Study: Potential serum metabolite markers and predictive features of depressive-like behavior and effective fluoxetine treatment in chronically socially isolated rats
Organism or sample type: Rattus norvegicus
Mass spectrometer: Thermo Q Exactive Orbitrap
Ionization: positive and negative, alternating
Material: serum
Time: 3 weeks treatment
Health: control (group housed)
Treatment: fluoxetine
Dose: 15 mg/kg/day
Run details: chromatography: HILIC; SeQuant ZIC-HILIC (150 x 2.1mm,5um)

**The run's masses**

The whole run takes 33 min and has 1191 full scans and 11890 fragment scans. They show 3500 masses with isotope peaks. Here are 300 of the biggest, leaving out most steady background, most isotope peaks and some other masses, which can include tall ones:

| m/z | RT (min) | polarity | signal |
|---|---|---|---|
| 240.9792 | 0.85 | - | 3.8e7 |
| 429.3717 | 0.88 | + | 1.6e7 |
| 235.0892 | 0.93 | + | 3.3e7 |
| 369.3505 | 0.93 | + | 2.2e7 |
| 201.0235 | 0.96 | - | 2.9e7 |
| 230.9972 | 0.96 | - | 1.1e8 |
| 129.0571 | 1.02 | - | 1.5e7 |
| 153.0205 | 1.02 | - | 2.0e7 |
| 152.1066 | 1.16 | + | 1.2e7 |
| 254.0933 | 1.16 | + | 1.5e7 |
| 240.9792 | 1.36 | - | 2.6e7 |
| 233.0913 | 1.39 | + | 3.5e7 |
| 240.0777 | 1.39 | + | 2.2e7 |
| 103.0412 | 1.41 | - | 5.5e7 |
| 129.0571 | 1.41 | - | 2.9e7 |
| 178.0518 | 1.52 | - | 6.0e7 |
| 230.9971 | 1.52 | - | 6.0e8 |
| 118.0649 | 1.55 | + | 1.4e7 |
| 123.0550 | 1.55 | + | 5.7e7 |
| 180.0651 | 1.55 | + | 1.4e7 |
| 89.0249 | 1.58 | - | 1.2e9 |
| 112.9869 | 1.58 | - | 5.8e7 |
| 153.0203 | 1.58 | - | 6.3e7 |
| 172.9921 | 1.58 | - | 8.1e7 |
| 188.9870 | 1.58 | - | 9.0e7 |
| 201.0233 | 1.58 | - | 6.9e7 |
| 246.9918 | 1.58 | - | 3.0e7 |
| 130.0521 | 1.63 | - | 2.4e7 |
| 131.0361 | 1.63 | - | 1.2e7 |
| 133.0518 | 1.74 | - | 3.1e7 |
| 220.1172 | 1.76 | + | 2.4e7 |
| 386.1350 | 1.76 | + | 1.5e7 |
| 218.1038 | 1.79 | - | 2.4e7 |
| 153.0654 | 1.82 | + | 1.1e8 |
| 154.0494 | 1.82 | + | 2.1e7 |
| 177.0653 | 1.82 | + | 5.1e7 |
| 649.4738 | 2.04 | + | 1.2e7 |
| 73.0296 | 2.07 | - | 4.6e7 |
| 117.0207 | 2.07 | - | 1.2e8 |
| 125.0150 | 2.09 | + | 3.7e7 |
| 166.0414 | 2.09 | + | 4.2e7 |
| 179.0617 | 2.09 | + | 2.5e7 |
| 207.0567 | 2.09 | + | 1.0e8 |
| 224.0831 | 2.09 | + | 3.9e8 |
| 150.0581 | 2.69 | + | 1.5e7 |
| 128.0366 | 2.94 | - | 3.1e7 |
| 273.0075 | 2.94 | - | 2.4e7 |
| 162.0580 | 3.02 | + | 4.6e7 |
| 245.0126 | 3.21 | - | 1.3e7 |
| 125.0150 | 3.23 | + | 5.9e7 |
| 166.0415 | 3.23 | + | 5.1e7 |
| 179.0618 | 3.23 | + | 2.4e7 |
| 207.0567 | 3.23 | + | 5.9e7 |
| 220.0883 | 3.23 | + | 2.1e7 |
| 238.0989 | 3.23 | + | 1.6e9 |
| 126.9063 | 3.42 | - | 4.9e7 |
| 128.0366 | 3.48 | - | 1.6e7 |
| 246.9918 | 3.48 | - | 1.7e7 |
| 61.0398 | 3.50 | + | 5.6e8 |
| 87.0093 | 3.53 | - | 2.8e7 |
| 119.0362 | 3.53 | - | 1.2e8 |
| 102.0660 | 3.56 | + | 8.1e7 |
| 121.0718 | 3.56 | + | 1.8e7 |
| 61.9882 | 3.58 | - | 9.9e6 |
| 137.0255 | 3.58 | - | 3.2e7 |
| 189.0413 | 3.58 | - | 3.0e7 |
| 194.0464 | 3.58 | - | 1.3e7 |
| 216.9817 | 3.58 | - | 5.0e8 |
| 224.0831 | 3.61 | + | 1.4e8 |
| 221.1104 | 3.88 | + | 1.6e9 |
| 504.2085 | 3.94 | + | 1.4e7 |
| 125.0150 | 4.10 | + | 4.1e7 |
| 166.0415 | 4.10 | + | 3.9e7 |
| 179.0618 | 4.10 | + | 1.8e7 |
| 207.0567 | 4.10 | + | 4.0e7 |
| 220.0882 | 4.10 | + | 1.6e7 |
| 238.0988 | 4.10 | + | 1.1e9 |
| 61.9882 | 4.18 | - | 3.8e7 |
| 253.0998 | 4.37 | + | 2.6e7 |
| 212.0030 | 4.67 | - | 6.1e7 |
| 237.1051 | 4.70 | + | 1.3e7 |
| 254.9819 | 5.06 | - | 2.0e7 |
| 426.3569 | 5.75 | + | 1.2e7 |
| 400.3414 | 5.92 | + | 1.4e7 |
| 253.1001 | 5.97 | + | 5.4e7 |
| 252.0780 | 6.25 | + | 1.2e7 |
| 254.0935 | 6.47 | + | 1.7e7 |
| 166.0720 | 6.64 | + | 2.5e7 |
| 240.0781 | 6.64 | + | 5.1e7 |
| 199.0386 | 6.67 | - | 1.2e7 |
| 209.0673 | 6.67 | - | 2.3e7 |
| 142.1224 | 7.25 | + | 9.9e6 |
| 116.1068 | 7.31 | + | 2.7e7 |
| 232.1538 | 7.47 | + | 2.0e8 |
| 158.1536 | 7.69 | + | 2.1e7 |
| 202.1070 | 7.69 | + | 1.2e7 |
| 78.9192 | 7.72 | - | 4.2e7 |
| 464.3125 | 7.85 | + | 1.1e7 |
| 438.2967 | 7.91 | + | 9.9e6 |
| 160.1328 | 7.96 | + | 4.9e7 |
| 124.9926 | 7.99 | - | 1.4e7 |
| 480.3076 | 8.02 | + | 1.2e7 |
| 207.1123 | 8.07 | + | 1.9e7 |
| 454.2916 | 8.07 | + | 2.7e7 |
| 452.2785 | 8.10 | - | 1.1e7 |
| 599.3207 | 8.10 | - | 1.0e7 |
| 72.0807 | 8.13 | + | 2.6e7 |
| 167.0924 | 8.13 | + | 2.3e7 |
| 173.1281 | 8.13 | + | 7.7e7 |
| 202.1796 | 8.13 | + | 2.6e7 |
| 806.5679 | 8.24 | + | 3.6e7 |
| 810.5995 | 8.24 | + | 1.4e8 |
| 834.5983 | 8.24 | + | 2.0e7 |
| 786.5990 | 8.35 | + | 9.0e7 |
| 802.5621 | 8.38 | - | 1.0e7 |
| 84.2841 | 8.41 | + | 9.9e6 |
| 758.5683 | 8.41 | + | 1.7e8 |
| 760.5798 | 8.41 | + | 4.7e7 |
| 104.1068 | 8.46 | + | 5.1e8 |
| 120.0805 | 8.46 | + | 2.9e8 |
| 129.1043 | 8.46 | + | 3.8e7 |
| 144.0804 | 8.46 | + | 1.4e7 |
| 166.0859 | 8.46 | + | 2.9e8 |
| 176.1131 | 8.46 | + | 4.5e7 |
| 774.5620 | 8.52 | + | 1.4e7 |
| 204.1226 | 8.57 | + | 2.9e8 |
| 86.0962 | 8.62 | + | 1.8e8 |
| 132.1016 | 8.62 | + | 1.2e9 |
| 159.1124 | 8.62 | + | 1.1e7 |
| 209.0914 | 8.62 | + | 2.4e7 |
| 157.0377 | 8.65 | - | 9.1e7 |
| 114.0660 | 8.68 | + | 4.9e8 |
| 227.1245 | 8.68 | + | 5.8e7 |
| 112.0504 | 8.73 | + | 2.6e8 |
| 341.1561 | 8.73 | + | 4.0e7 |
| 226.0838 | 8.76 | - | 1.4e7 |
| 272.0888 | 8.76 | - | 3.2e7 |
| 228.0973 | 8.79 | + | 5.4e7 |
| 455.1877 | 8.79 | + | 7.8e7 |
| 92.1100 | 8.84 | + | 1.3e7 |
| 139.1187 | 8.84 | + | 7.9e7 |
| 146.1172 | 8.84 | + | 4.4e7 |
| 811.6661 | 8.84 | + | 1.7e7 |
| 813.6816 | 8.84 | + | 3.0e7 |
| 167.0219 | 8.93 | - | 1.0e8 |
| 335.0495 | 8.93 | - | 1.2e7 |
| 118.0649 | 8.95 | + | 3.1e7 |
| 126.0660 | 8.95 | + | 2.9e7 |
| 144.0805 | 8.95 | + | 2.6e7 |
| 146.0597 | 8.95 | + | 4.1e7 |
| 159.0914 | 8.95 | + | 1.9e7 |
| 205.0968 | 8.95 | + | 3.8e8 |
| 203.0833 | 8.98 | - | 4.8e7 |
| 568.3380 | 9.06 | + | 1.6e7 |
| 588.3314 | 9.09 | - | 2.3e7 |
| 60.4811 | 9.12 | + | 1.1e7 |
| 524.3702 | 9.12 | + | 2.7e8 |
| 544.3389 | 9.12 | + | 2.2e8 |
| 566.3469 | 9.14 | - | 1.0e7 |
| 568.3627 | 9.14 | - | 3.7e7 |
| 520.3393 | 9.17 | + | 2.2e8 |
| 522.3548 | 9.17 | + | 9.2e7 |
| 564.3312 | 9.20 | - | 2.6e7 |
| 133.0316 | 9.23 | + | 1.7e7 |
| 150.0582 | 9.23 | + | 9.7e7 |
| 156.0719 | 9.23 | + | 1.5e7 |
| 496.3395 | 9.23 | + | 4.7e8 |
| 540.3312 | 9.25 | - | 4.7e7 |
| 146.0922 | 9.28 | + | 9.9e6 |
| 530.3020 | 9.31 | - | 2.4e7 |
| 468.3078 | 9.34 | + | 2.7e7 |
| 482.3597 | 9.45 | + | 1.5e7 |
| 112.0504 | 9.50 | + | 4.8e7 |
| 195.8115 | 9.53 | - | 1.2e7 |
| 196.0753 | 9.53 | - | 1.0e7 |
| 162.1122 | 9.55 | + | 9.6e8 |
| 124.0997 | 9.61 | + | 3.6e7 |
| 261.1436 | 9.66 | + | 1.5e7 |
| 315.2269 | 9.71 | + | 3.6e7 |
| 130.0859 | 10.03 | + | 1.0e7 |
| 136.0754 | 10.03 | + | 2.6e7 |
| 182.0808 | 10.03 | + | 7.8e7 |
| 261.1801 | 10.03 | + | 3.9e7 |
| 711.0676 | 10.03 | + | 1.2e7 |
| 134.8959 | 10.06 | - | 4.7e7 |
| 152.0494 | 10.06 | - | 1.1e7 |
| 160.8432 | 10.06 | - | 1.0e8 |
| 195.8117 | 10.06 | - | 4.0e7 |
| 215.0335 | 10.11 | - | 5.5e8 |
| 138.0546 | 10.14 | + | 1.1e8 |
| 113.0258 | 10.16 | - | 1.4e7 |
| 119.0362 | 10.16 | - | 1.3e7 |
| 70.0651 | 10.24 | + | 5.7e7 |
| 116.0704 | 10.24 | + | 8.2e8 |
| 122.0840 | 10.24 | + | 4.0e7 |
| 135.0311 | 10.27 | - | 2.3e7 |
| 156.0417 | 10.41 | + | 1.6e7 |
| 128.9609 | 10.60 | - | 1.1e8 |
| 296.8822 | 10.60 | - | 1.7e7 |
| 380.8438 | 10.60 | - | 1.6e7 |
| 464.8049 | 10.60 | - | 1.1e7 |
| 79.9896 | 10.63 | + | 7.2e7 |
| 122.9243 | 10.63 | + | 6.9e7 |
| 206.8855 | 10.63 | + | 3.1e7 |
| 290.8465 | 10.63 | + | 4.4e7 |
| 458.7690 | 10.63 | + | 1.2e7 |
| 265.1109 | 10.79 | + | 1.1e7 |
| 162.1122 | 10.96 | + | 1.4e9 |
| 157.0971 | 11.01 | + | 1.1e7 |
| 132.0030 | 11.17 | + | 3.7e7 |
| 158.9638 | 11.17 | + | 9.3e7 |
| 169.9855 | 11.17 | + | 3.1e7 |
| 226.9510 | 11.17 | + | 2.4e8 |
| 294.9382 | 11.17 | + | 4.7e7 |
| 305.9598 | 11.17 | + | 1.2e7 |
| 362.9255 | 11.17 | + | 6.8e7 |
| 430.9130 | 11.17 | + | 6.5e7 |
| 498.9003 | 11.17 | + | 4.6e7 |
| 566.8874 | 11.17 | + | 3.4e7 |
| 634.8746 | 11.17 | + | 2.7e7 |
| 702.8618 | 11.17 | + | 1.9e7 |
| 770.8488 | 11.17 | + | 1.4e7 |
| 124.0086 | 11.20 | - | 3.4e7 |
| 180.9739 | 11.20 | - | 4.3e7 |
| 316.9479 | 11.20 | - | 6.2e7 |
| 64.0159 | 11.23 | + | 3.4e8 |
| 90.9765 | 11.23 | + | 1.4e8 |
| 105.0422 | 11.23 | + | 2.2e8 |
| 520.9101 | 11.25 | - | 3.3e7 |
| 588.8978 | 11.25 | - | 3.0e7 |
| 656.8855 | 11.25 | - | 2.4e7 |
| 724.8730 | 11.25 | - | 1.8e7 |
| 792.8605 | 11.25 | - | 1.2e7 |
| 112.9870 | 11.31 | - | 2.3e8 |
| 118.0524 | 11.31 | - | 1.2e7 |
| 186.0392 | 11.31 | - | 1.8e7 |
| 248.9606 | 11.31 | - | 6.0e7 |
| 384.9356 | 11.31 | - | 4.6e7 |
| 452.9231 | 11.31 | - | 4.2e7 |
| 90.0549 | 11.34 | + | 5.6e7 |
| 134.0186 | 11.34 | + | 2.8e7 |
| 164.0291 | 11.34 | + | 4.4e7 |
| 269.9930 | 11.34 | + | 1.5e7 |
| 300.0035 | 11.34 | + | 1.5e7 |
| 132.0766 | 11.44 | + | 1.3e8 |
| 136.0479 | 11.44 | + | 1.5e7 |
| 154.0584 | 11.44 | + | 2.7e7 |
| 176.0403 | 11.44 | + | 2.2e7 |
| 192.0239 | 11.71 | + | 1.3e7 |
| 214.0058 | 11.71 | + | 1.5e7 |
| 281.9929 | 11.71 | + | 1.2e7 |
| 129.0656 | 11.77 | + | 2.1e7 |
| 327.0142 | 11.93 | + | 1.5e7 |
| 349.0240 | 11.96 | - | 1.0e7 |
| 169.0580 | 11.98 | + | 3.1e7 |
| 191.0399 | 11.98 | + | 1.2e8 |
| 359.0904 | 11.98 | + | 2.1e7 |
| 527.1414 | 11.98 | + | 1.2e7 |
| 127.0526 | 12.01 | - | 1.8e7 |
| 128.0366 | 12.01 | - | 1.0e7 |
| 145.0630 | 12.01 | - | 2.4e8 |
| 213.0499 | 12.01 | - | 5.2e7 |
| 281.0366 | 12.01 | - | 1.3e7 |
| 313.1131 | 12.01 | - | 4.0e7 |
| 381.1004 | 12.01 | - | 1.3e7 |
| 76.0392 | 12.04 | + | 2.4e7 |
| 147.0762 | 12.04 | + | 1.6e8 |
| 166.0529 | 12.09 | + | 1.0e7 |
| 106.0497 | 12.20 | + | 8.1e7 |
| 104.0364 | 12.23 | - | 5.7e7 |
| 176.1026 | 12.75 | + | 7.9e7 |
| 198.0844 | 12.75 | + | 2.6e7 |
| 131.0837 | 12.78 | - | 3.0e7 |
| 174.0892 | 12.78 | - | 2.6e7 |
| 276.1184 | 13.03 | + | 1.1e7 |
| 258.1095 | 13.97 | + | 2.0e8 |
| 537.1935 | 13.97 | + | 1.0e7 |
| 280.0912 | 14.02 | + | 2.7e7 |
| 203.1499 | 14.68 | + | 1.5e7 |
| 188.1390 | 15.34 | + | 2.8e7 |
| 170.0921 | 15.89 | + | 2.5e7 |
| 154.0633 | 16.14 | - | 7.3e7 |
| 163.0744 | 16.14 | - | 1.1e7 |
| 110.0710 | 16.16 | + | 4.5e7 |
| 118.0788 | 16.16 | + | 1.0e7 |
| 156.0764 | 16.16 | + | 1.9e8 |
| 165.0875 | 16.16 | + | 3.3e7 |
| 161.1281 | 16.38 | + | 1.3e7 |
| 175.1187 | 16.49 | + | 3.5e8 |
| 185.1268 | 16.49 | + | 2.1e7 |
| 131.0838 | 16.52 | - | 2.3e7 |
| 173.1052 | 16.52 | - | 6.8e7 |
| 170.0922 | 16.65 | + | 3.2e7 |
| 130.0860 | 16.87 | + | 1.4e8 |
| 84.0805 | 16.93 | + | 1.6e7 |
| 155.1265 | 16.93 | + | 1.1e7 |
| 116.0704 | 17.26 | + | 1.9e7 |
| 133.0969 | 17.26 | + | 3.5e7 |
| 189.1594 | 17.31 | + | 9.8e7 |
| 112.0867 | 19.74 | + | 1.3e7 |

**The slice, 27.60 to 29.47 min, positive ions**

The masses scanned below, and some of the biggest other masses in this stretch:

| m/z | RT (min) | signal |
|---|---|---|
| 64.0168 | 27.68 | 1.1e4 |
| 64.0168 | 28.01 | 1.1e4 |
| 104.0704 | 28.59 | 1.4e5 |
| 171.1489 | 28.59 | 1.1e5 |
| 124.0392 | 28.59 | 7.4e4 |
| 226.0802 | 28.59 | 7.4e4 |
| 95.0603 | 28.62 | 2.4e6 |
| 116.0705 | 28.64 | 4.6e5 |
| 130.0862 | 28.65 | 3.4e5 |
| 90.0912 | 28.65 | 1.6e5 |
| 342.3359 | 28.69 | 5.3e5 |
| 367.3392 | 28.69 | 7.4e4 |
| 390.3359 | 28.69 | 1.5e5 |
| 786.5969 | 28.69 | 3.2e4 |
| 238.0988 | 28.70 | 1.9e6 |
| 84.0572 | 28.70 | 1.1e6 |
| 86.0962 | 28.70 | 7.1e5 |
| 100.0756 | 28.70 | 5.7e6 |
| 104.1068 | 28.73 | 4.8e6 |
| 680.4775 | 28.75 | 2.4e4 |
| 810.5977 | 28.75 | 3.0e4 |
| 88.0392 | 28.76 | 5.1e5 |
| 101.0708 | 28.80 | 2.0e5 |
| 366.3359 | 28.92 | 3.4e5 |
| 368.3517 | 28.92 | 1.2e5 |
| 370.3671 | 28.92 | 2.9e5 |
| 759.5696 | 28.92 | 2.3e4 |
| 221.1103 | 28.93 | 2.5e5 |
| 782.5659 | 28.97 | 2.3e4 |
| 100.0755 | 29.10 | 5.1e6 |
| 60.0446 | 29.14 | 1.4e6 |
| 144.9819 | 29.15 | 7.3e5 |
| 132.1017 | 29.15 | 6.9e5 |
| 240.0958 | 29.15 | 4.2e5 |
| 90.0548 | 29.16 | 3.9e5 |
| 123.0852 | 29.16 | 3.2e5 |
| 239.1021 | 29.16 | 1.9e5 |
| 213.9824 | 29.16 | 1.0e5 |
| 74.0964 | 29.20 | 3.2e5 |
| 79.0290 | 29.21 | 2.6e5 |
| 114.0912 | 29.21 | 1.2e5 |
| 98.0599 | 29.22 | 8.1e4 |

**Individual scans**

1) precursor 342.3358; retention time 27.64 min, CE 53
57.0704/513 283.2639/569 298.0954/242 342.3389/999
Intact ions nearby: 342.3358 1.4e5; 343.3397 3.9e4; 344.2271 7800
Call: Ion formula C21H44NO2+; adduct and structure open. Estimated probability 0.98.
Assigned peaks:
  57.0704 = C4H9+
  283.2639 = C18H35O2+ loss of C3H9N
  342.3389 = precursor

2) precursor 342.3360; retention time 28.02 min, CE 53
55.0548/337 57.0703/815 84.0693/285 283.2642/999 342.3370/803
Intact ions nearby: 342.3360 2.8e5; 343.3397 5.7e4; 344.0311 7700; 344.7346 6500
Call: Ion formula C21H44NO2+; adduct and structure open. Estimated probability 0.99.
Assigned peaks:
  55.0548 = C4H7+
  57.0703 = C4H9+
  283.2642 = C18H35O2+ loss of C3H9N
  342.3370 = precursor

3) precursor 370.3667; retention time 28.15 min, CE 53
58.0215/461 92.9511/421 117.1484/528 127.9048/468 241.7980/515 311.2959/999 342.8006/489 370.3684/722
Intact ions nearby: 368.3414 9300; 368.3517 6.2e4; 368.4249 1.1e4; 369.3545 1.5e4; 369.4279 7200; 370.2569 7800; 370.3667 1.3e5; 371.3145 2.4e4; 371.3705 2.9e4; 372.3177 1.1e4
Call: Tentative composition C23H48NO2+. This scan alone may not settle the call. Some main peaks are unassigned, so the spectrum may be mixed.

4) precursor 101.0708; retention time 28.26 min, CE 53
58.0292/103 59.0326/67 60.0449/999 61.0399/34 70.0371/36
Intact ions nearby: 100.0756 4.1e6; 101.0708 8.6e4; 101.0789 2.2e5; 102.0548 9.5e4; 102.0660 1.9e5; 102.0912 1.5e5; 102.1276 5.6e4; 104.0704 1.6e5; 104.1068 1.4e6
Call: Tentative formulas, best first: C4H9N2O+, score 0.60. The first would be C4H8N2O as [M+H]+. Assuming C4H9N2O+: assigned ions: 60.0449 C2H6NO+, 58.0292 C2H4NO+. The spectrum may be mixed.

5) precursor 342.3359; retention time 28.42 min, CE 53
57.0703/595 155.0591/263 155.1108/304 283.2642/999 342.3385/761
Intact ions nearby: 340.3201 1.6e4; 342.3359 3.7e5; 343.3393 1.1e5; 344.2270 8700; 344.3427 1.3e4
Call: Ion formula C21H44NO2+; adduct and structure open. Estimated probability 0.98.
Assigned peaks:
  57.0703 = C4H9+
  283.2642 = C18H35O2+ loss of C3H9N
  342.3385 = precursor

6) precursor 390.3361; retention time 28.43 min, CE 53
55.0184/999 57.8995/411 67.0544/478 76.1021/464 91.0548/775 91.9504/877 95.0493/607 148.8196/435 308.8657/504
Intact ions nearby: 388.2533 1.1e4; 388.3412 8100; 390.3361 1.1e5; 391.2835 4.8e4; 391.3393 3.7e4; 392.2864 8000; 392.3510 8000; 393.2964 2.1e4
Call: Tentative composition C25H44NO2+. Estimated probability 0.81.
Assigned peaks:
  55.0184 = C3H3O+
  67.0544 = C5H7+
  91.0548 = C7H7+
  95.0493 = C6H7O+
Chance of each structure:
  N-benzyl-12-hydroxyoctadecanamide, CCCCCCC(O)CCCCCCCCCCC(=O)NCc1ccccc1 as [M+H]+ 0.05
  benzyl-dimethyl-(2-oxo-2-tetradecoxyethyl)azanium, CCCCCCCCCCCCCCOC(=O)C[N+](C)(C)Cc1ccccc1 as [M]+ 0.05
  CCCCCC(O)CCCCCCCCCCCC(=O)NCc1ccccc1 as [M+H]+ (in silico) 0.04
  something else 0.86

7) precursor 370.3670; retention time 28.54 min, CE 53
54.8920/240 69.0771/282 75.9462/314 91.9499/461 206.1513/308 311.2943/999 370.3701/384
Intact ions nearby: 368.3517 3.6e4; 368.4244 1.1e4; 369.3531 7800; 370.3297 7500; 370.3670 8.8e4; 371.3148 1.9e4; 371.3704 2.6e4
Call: Tentative composition C23H48NO2+. Some main peaks are unassigned, so the spectrum may be mixed.

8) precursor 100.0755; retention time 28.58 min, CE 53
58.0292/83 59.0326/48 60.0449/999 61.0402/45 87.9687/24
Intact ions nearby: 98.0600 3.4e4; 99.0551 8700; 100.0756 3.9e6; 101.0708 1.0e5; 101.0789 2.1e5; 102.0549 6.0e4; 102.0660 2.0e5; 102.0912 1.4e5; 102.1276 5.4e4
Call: Ion formula C5H10NO+; adduct and structure open. Estimated probability 1.00.
Assigned peaks:
  58.0292 = C2H4NO+ loss of C3H6
  60.0449 = C2H6NO+ loss of C3H4

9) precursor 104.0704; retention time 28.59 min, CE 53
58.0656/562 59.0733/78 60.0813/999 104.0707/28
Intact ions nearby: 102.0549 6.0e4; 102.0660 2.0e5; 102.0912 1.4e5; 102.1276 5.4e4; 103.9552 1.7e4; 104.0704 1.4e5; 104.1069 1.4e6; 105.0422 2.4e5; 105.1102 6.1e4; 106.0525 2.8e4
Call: C4H10NO2+; most likely C4H9NO2 as [M+H]+. No structure assigned. Estimated probability 0.74. The spectrum may be mixed.
Assigned peaks:
  58.0656 = C3H8N+ loss of CH2O2
  60.0813 = C3H10N+ loss of CO2
  104.0707 = precursor

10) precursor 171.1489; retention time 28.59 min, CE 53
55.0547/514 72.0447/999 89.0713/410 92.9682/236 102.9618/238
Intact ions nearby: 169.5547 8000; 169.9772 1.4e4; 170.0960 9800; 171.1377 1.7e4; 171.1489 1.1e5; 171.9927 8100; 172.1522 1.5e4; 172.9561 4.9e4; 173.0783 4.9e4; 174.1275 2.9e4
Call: C9H19N2O+; most likely C9H18N2O as [M+H]+. No structure assigned. Estimated probability 0.87.
Assigned peaks:
  55.0547 = C4H7+
  72.0447 = C3H6NO+ loss of C6H13N
  89.0713 = C3H9N2O+ loss of C6H10
Chance of each structure for C9H18N2O [M+H]+:
  3-Cyclohexyl-1,1-dimethylurea, CN(C)C(=O)NC1CCCCC1 0.28
  1-Cyclohexyl-3-ethylurea, CCNC(=O)NC1CCCCC1 0.07
  something else 0.65

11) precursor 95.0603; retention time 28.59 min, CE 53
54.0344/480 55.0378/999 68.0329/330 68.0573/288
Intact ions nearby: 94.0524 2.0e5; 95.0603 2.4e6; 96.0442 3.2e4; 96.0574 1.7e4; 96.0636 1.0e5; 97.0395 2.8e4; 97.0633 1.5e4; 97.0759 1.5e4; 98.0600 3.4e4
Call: Ion formula C5H7N2+; adduct and structure open. Some main peaks are unassigned, so the spectrum may be mixed.

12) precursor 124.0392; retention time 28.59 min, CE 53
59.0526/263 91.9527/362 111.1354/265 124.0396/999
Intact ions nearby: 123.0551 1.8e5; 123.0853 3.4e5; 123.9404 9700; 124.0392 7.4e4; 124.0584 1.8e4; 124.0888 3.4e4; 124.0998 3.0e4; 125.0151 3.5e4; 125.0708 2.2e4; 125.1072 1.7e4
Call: Tentative composition C6H6NO2+. The spectrum may be mixed.

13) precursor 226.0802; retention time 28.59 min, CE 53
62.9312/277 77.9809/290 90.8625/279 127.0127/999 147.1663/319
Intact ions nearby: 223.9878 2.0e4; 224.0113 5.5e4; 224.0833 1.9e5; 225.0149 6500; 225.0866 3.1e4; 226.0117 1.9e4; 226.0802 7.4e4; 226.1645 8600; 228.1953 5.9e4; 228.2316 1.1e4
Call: Tentative composition C12H15ClNO+. The selected precursor is its M+2 isotope peak.

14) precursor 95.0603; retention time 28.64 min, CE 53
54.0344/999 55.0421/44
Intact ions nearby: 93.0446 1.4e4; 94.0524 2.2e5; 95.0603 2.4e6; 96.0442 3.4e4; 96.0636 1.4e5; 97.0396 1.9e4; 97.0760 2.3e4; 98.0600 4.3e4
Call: Ion formula C5H7N2+; adduct and structure open. Estimated probability 0.95.
Assigned peaks:
  54.0344 = C3H4N+ loss of C2H3N

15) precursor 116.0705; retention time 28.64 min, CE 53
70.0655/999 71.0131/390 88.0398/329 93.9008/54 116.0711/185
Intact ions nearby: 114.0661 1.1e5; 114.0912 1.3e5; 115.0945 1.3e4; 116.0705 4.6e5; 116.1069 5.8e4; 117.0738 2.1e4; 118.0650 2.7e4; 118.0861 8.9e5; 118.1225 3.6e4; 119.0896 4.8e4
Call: Tentatively Proline, O=C(O)C1CCCN1 (C5H9NO2, [M+H]+). Estimated probability 0.59.
Assigned peaks:
  70.0655 = C4H8N+ loss of CH2O2
  71.0131 = C3H3O2+ loss of C2H7N
  88.0398 = C3H6NO2+ loss of C2H4
  116.0711 = precursor
Chance of each structure for C5H9NO2 [M+H]+:
  Proline, O=C(O)C1CCCN1 0.59
  something else 0.41

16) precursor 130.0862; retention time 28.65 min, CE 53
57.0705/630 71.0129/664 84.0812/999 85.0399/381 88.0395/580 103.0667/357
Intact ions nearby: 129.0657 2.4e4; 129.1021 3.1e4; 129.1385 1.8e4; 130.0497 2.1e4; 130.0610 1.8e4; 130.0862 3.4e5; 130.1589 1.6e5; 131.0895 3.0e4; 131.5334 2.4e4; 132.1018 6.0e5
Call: C6H12NO2+; most likely C6H11NO2 as [M+H]+. No structure assigned. Estimated probability 0.95. Likely class: Carboxylic acids and derivatives.
Assigned peaks:
  57.0705 = C4H9+ loss of C2H3NO2
  71.0129 = C3H3O2+ loss of C3H9N
  84.0812 = C5H10N+ loss of CH2O2
  88.0395 = C3H6NO2+ loss of C3H6
Chance of each structure for C6H11NO2 [M+H]+:
  Pipecolic acid, O=C(O)C1CCCCN1 0.16
  2-iminohexanoic acid, CCCCC(=N)C(=O)O 0.04
  something else 0.80

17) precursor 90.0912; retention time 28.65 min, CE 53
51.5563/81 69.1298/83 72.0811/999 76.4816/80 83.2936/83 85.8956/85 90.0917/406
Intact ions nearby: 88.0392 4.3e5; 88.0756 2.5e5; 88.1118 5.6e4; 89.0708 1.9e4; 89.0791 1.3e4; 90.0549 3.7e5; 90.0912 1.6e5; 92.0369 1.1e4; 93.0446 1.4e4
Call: Likely Dimethylethanolamine, CN(C)CCO (C4H11NO, [M+H]+). Estimated probability 0.72. Likely class: Organonitrogen compounds. This scan alone may not settle the call. The spectrum may be mixed.
Assigned peaks:
  72.0811 = C4H10N+ loss of H2O
  90.0917 = precursor
Chance of each structure for C4H11NO [M+H]+:
  Dimethylethanolamine, CN(C)CCO 0.72
  something else 0.28

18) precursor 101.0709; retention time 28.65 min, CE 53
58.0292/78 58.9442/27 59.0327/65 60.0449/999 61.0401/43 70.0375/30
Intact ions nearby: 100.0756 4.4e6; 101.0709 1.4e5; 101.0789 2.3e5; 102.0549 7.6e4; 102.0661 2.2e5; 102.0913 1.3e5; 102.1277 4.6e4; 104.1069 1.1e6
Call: Tentative formulas, best first: C4H9N2O+, score 0.64. The first would be C4H8N2O as [M+H]+. Assuming C4H9N2O+: peaks explained: 60.0449 C2H6NO+, 58.0292 C2H4NO+. The spectrum may be mixed.

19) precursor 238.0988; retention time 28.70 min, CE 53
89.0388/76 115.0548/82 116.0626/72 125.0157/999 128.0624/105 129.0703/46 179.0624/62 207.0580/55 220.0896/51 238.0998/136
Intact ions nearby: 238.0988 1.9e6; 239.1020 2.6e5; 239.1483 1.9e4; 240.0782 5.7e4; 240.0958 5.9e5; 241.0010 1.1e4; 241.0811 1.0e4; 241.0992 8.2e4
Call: Neutral formula C13H16ClNO ([M+H]+); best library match Ketamine, SMILES CNC1(c2ccccc2Cl)CCCCC1=O. (Benzenoids > Benzene and substituted derivatives).
Assigned peaks:
  89.0388 = C7H5+
  115.0548 = C9H7+
  125.0157 = C7H6Cl+ chlorobenzyl
  128.0624 = C10H8+•
  129.0703 = C10H9+
  238.0998 = precursor

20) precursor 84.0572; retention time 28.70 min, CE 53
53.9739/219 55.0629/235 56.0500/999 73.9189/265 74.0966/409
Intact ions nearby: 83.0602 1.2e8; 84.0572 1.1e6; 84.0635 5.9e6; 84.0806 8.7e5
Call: Unknown. The spectrum may be mixed.

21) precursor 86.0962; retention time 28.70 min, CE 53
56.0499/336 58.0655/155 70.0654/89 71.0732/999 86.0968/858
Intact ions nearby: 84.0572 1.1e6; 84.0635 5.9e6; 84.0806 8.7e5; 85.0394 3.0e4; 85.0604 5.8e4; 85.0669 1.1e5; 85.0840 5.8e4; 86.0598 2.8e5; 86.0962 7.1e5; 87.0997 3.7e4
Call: Ion formula C5H12N+; adduct and structure open. Estimated probability 1.00. Likely class: Organonitrogen compounds.
Assigned peaks:
  56.0499 = C3H6N+ loss of C2H6
  58.0655 = C3H8N+ loss of C2H4
  70.0654 = C4H8N+ loss of CH4
  86.0968 = precursor

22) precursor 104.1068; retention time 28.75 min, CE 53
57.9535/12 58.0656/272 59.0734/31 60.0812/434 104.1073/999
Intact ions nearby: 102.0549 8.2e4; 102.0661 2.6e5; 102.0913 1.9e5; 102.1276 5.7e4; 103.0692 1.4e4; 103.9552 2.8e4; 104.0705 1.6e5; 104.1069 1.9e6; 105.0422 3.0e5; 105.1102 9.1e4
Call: C5H14NO, seen as [M]+; assigned to Choline, C[N+](C)(C)CCO. Estimated probability 0.92. Likely class: Organonitrogen compounds.
Assigned peaks:
  58.0656 = C3H8N+ dimethyliminium
  60.0812 = C3H10N+ protonated trimethylamine
  104.1073 = precursor
Chance of each structure for C5H14NO [M]+:
  Choline, C[N+](C)(C)CCO 0.92
  something else 0.08

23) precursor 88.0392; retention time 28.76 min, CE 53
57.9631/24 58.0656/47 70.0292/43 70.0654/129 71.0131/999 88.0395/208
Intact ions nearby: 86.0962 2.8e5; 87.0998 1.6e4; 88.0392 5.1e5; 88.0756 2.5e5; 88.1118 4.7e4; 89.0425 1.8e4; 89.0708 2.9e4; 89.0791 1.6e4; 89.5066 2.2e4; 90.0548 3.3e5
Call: Ion formula C3H6NO2+; adduct and structure open. Estimated probability 1.00.
Assigned peaks:
  70.0292 = C3H4NO+ loss of H2O
  71.0131 = C3H3O2+ loss of NH3
  88.0395 = precursor

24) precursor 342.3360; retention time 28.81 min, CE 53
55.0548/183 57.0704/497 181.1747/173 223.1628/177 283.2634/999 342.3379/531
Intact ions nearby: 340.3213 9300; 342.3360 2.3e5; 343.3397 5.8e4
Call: Ion formula C21H44NO2+; adduct and structure open. Estimated probability 0.99.
Assigned peaks:
  55.0548 = C4H7+
  57.0704 = C4H9+
  283.2634 = C18H35O2+ loss of C3H9N
  342.3379 = precursor
Chance of each structure:
  hexadecanoylcholine, CCCCCCCCCCCCCCCC(=O)OCC[N+](C)(C)C as [M]+ 0.24
  octadecyl 3-aminopropanoate, CCCCCCCCCCCCCCCCCCOC(=O)CCN as [M+H]+ 0.03
  something else 0.73

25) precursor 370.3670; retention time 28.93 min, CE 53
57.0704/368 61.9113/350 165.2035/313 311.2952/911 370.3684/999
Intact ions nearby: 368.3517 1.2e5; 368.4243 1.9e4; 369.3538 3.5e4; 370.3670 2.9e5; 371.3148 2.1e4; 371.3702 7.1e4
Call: Ion formula C23H48NO2+; adduct and structure open. Estimated probability 0.94.
Assigned peaks:
  57.0704 = C4H9+
  311.2952 = C20H39O2+ loss of C3H9N
  370.3684 = precursor

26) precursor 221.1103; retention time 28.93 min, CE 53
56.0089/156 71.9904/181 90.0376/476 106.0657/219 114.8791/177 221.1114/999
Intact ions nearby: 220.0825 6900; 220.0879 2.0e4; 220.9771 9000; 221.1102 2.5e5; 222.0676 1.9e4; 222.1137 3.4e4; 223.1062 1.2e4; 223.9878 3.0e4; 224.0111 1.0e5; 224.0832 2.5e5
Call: C12H16N2S, seen as [M+H]+; assigned to Xylazine, Cc1cccc(C)c1NC1=NCCCS1. Estimated probability 0.96. Likely class: Benzene and substituted derivatives.
Assigned peaks:
  71.9904 = C2H2NS+
  90.0376 = C3H8NS+
  106.0657 = C7H8N+
  221.1114 = precursor
Chance of each structure for C12H16N2S [M+H]+:
  Xylazine, Cc1cccc(C)c1NC1=NCCCS1 0.96
  something else 0.04

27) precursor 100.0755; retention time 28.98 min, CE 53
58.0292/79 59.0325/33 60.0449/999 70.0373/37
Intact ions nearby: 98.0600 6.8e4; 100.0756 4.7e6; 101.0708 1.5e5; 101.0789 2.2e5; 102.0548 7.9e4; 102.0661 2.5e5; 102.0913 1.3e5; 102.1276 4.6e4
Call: Ion formula C5H10NO+; adduct and structure open. Estimated probability 1.00.
Assigned peaks:
  58.0292 = C2H4NO+ loss of C3H6
  60.0449 = C2H6NO+ loss of C3H4

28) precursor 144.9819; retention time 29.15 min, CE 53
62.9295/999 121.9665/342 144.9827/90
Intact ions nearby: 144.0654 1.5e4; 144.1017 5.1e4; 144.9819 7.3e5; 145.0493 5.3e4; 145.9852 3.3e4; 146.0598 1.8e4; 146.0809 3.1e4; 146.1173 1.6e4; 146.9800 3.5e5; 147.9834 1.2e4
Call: Likely inorganic or metal-containing ion. Estimated probability 0.80.

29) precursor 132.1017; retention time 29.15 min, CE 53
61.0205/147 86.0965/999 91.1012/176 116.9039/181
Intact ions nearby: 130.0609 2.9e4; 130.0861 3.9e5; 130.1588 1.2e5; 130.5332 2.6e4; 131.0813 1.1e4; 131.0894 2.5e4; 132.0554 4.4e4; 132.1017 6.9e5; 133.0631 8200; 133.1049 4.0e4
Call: C6H14NO2+; most likely C6H13NO2 as [M+H]+. No structure assigned. Estimated probability 0.81.
Assigned peaks:
  86.0965 = C5H12N+ loss of CH2O2
Chance of each structure for C6H13NO2 [M+H]+:
  Isoleucine, CCC(C)C(N)C(=O)O 0.27
  Leucine, CC(C)CC(N)C(=O)O 0.05
  something else 0.68

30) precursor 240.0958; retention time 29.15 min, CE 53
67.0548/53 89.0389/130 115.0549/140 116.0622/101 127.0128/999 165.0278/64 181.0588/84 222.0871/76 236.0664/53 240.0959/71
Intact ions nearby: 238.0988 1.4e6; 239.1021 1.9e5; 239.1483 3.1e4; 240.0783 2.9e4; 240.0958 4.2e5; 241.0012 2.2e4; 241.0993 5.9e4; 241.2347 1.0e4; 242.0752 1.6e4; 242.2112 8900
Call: Ion formula C13H17ClNO+; adduct and structure open. The selected precursor is its M+2 isotope peak.

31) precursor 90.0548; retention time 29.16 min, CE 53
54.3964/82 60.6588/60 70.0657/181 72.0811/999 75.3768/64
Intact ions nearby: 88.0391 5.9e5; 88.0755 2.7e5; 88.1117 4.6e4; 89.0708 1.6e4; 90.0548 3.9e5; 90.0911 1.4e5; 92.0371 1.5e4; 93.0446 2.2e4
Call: Ion formula C3H8NO2+; adduct and structure open. Some main peaks are unassigned, so the spectrum may be mixed.

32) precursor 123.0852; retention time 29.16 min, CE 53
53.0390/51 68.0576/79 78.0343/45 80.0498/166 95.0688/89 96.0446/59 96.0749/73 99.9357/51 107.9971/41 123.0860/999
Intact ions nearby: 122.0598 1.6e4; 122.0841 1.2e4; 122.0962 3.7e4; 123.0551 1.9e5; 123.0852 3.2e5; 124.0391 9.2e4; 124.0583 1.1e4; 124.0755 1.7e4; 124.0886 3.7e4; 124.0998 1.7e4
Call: Losses from the precursor: HCN to 96.0749.

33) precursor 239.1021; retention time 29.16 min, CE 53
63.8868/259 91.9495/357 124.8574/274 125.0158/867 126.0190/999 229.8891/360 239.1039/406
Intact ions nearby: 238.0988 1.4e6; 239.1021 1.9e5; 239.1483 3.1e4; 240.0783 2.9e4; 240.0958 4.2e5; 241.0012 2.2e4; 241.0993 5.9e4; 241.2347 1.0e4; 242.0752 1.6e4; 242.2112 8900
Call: Tentative composition C11H15N2O4+. This scan alone may not settle the call. Some main peaks are unassigned, so the spectrum may be mixed.

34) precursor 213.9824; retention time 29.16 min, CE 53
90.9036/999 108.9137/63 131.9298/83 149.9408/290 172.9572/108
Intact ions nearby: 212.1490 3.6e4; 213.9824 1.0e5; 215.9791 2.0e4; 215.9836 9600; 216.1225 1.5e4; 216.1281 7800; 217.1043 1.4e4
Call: Likely inorganic or metal-containing ion. Estimated probability 0.80.

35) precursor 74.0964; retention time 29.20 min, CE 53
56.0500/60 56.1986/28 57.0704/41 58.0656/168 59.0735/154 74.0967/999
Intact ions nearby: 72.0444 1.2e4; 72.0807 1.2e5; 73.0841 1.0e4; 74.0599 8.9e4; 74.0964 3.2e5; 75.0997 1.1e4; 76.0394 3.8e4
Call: Ion formula C4H12N+; adduct and structure open. Estimated probability 1.00. Likely class: Organonitrogen compounds.
Assigned peaks:
  57.0704 = C4H9+ loss of NH3
  58.0656 = C3H8N+ loss of CH4
  74.0967 = precursor

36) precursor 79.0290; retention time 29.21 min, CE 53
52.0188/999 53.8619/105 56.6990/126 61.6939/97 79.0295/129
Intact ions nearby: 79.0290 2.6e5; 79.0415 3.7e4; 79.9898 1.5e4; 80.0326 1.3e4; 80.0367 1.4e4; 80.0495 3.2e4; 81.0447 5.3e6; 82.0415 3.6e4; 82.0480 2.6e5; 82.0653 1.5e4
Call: Ion formula C4H3N2+; adduct and structure open. This scan alone may not settle the call. Estimated probability 0.93.
Assigned peaks:
  52.0188 = C3H2N+ loss of HCN
  79.0295 = precursor
Chance of each structure for C4H2N2 [M+H]+:
  fumaronitrile, N#CC=CC#N 0.10
  2,6-diazabicyclo[2.2.0]hexa-1(6),2,4-triene, c1nc2ncc1-2 0.03
  something else 0.87

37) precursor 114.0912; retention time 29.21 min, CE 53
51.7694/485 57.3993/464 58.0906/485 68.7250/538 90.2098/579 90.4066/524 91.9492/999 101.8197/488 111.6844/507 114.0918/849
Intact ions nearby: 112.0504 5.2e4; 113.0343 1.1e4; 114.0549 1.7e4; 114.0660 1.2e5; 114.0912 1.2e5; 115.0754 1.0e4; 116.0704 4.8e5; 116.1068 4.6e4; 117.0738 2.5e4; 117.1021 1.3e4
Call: Ion formula C6H12NO+; adduct and structure open. This scan alone may not settle the call. Some main peaks are unassigned, so the spectrum may be mixed. The spectrum may be mixed.

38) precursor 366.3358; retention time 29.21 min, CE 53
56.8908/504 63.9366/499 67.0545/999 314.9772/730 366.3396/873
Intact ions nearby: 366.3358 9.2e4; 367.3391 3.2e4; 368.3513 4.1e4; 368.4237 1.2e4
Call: Tentative composition C23H44NO2+.

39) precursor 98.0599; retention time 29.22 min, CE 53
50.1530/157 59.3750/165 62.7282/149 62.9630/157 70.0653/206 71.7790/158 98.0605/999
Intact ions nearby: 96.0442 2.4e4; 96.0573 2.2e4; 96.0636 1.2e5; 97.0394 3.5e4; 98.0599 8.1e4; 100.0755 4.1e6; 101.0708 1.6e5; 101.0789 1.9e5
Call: Ion formula C5H8NO+; adduct and structure open. This scan alone may not settle the call.

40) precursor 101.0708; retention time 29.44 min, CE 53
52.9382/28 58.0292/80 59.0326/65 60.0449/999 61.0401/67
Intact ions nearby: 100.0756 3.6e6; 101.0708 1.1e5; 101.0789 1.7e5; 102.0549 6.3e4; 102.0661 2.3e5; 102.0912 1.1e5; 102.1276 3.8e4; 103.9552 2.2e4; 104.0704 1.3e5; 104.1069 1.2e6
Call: Tentative formulas, best first: C4H9N2O+, score 0.64. The first would be C4H8N2O as [M+H]+. Assuming C4H9N2O+: fragment formulas: 60.0449 C2H6NO+, 58.0292 C2H4NO+. The spectrum may be mixed.

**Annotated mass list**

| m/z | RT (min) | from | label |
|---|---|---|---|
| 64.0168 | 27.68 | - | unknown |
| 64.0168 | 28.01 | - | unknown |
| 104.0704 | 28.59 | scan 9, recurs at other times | probably C4H9NO2 [M+H]+ (the spectrum may be mixed) (perhaps background, or a peak's tail) |
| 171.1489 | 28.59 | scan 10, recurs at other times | probably C9H18N2O [M+H]+ (perhaps background, or a peak's tail) |
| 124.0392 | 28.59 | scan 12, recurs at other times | tentatively C6H6NO2+ (the spectrum may be mixed) (perhaps background, or a peak's tail) |
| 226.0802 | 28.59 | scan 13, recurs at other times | perhaps an isotope peak of C12H15ClNO+ (perhaps background, or a peak's tail) |
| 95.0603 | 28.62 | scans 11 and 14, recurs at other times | probably C5H7N2+ (the spectrum may be mixed) (perhaps background, or a peak's tail) |
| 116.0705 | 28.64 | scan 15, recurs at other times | tentatively Proline, C5H9NO2 [M+H]+ (perhaps background, or a peak's tail) |
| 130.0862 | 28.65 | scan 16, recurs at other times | probably C6H11NO2 [M+H]+ (perhaps background, or a peak's tail) |
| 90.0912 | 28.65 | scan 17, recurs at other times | likely Dimethylethanolamine, C4H11NO [M+H]+ (the spectrum may be mixed) (perhaps background, or a peak's tail) |
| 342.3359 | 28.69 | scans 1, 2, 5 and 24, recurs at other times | C21H44NO2+ (perhaps background, or a peak's tail) |
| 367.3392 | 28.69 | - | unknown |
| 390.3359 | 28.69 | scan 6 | tentatively C25H44NO2+ |
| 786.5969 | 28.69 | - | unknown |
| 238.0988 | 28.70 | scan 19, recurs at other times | putatively Ketamine, C13H16ClNO [M+H]+ (perhaps background, or a peak's tail) |
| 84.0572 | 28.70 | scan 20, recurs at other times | unknown (perhaps background, or a peak's tail) |
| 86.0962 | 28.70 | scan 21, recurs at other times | C5H12N+ (perhaps background, or a peak's tail) |
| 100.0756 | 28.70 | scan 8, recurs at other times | C5H10NO+ (perhaps background, or a peak's tail) |
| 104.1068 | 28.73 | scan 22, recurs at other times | Choline, C5H14NO [M]+ (perhaps background, or a peak's tail) |
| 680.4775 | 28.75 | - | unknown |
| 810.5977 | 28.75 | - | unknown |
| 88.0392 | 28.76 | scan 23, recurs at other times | C3H6NO2+ (perhaps background, or a peak's tail) |
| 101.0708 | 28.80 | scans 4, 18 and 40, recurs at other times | unknown (perhaps background, or a peak's tail) |
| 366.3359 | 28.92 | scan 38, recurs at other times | tentatively C23H44NO2+ (perhaps background, or a peak's tail) |
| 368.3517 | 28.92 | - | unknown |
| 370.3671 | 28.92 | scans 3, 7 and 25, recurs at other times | tentatively C23H48NO2+ (the spectrum may be mixed) (perhaps background, or a peak's tail) |
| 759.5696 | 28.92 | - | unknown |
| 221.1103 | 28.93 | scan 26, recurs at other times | Xylazine, C12H16N2S [M+H]+ (perhaps background, or a peak's tail) |
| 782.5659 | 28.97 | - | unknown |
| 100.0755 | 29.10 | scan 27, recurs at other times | C5H10NO+ (perhaps background, or a peak's tail) |
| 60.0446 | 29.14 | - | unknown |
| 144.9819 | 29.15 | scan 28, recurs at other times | probably an inorganic or metal-containing ion (perhaps background, or a peak's tail) |
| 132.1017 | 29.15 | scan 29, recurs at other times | probably C6H13NO2 [M+H]+ (perhaps background, or a peak's tail) |
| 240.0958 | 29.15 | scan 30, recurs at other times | perhaps an isotope peak of C13H17ClNO+ (perhaps background, or a peak's tail) |
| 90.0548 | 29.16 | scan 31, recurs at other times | probably C3H8NO2+ (the spectrum may be mixed) (perhaps background, or a peak's tail) |
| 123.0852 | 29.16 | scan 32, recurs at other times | unknown (perhaps background, or a peak's tail) |
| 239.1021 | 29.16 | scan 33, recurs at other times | tentatively C11H15N2O4+ (the spectrum may be mixed) (perhaps background, or a peak's tail) |
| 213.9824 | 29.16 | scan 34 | probably an inorganic or metal-containing ion |
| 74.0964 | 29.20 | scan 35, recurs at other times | C4H12N+ (perhaps background, or a peak's tail) |
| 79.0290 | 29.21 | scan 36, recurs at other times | probably C4H3N2+ (perhaps background, or a peak's tail) |
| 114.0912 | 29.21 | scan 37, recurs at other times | probably C6H12NO+ (the spectrum may be mixed) (perhaps background, or a peak's tail) |
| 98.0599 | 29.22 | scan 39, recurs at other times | probably C5H8NO+ (perhaps background, or a peak's tail) |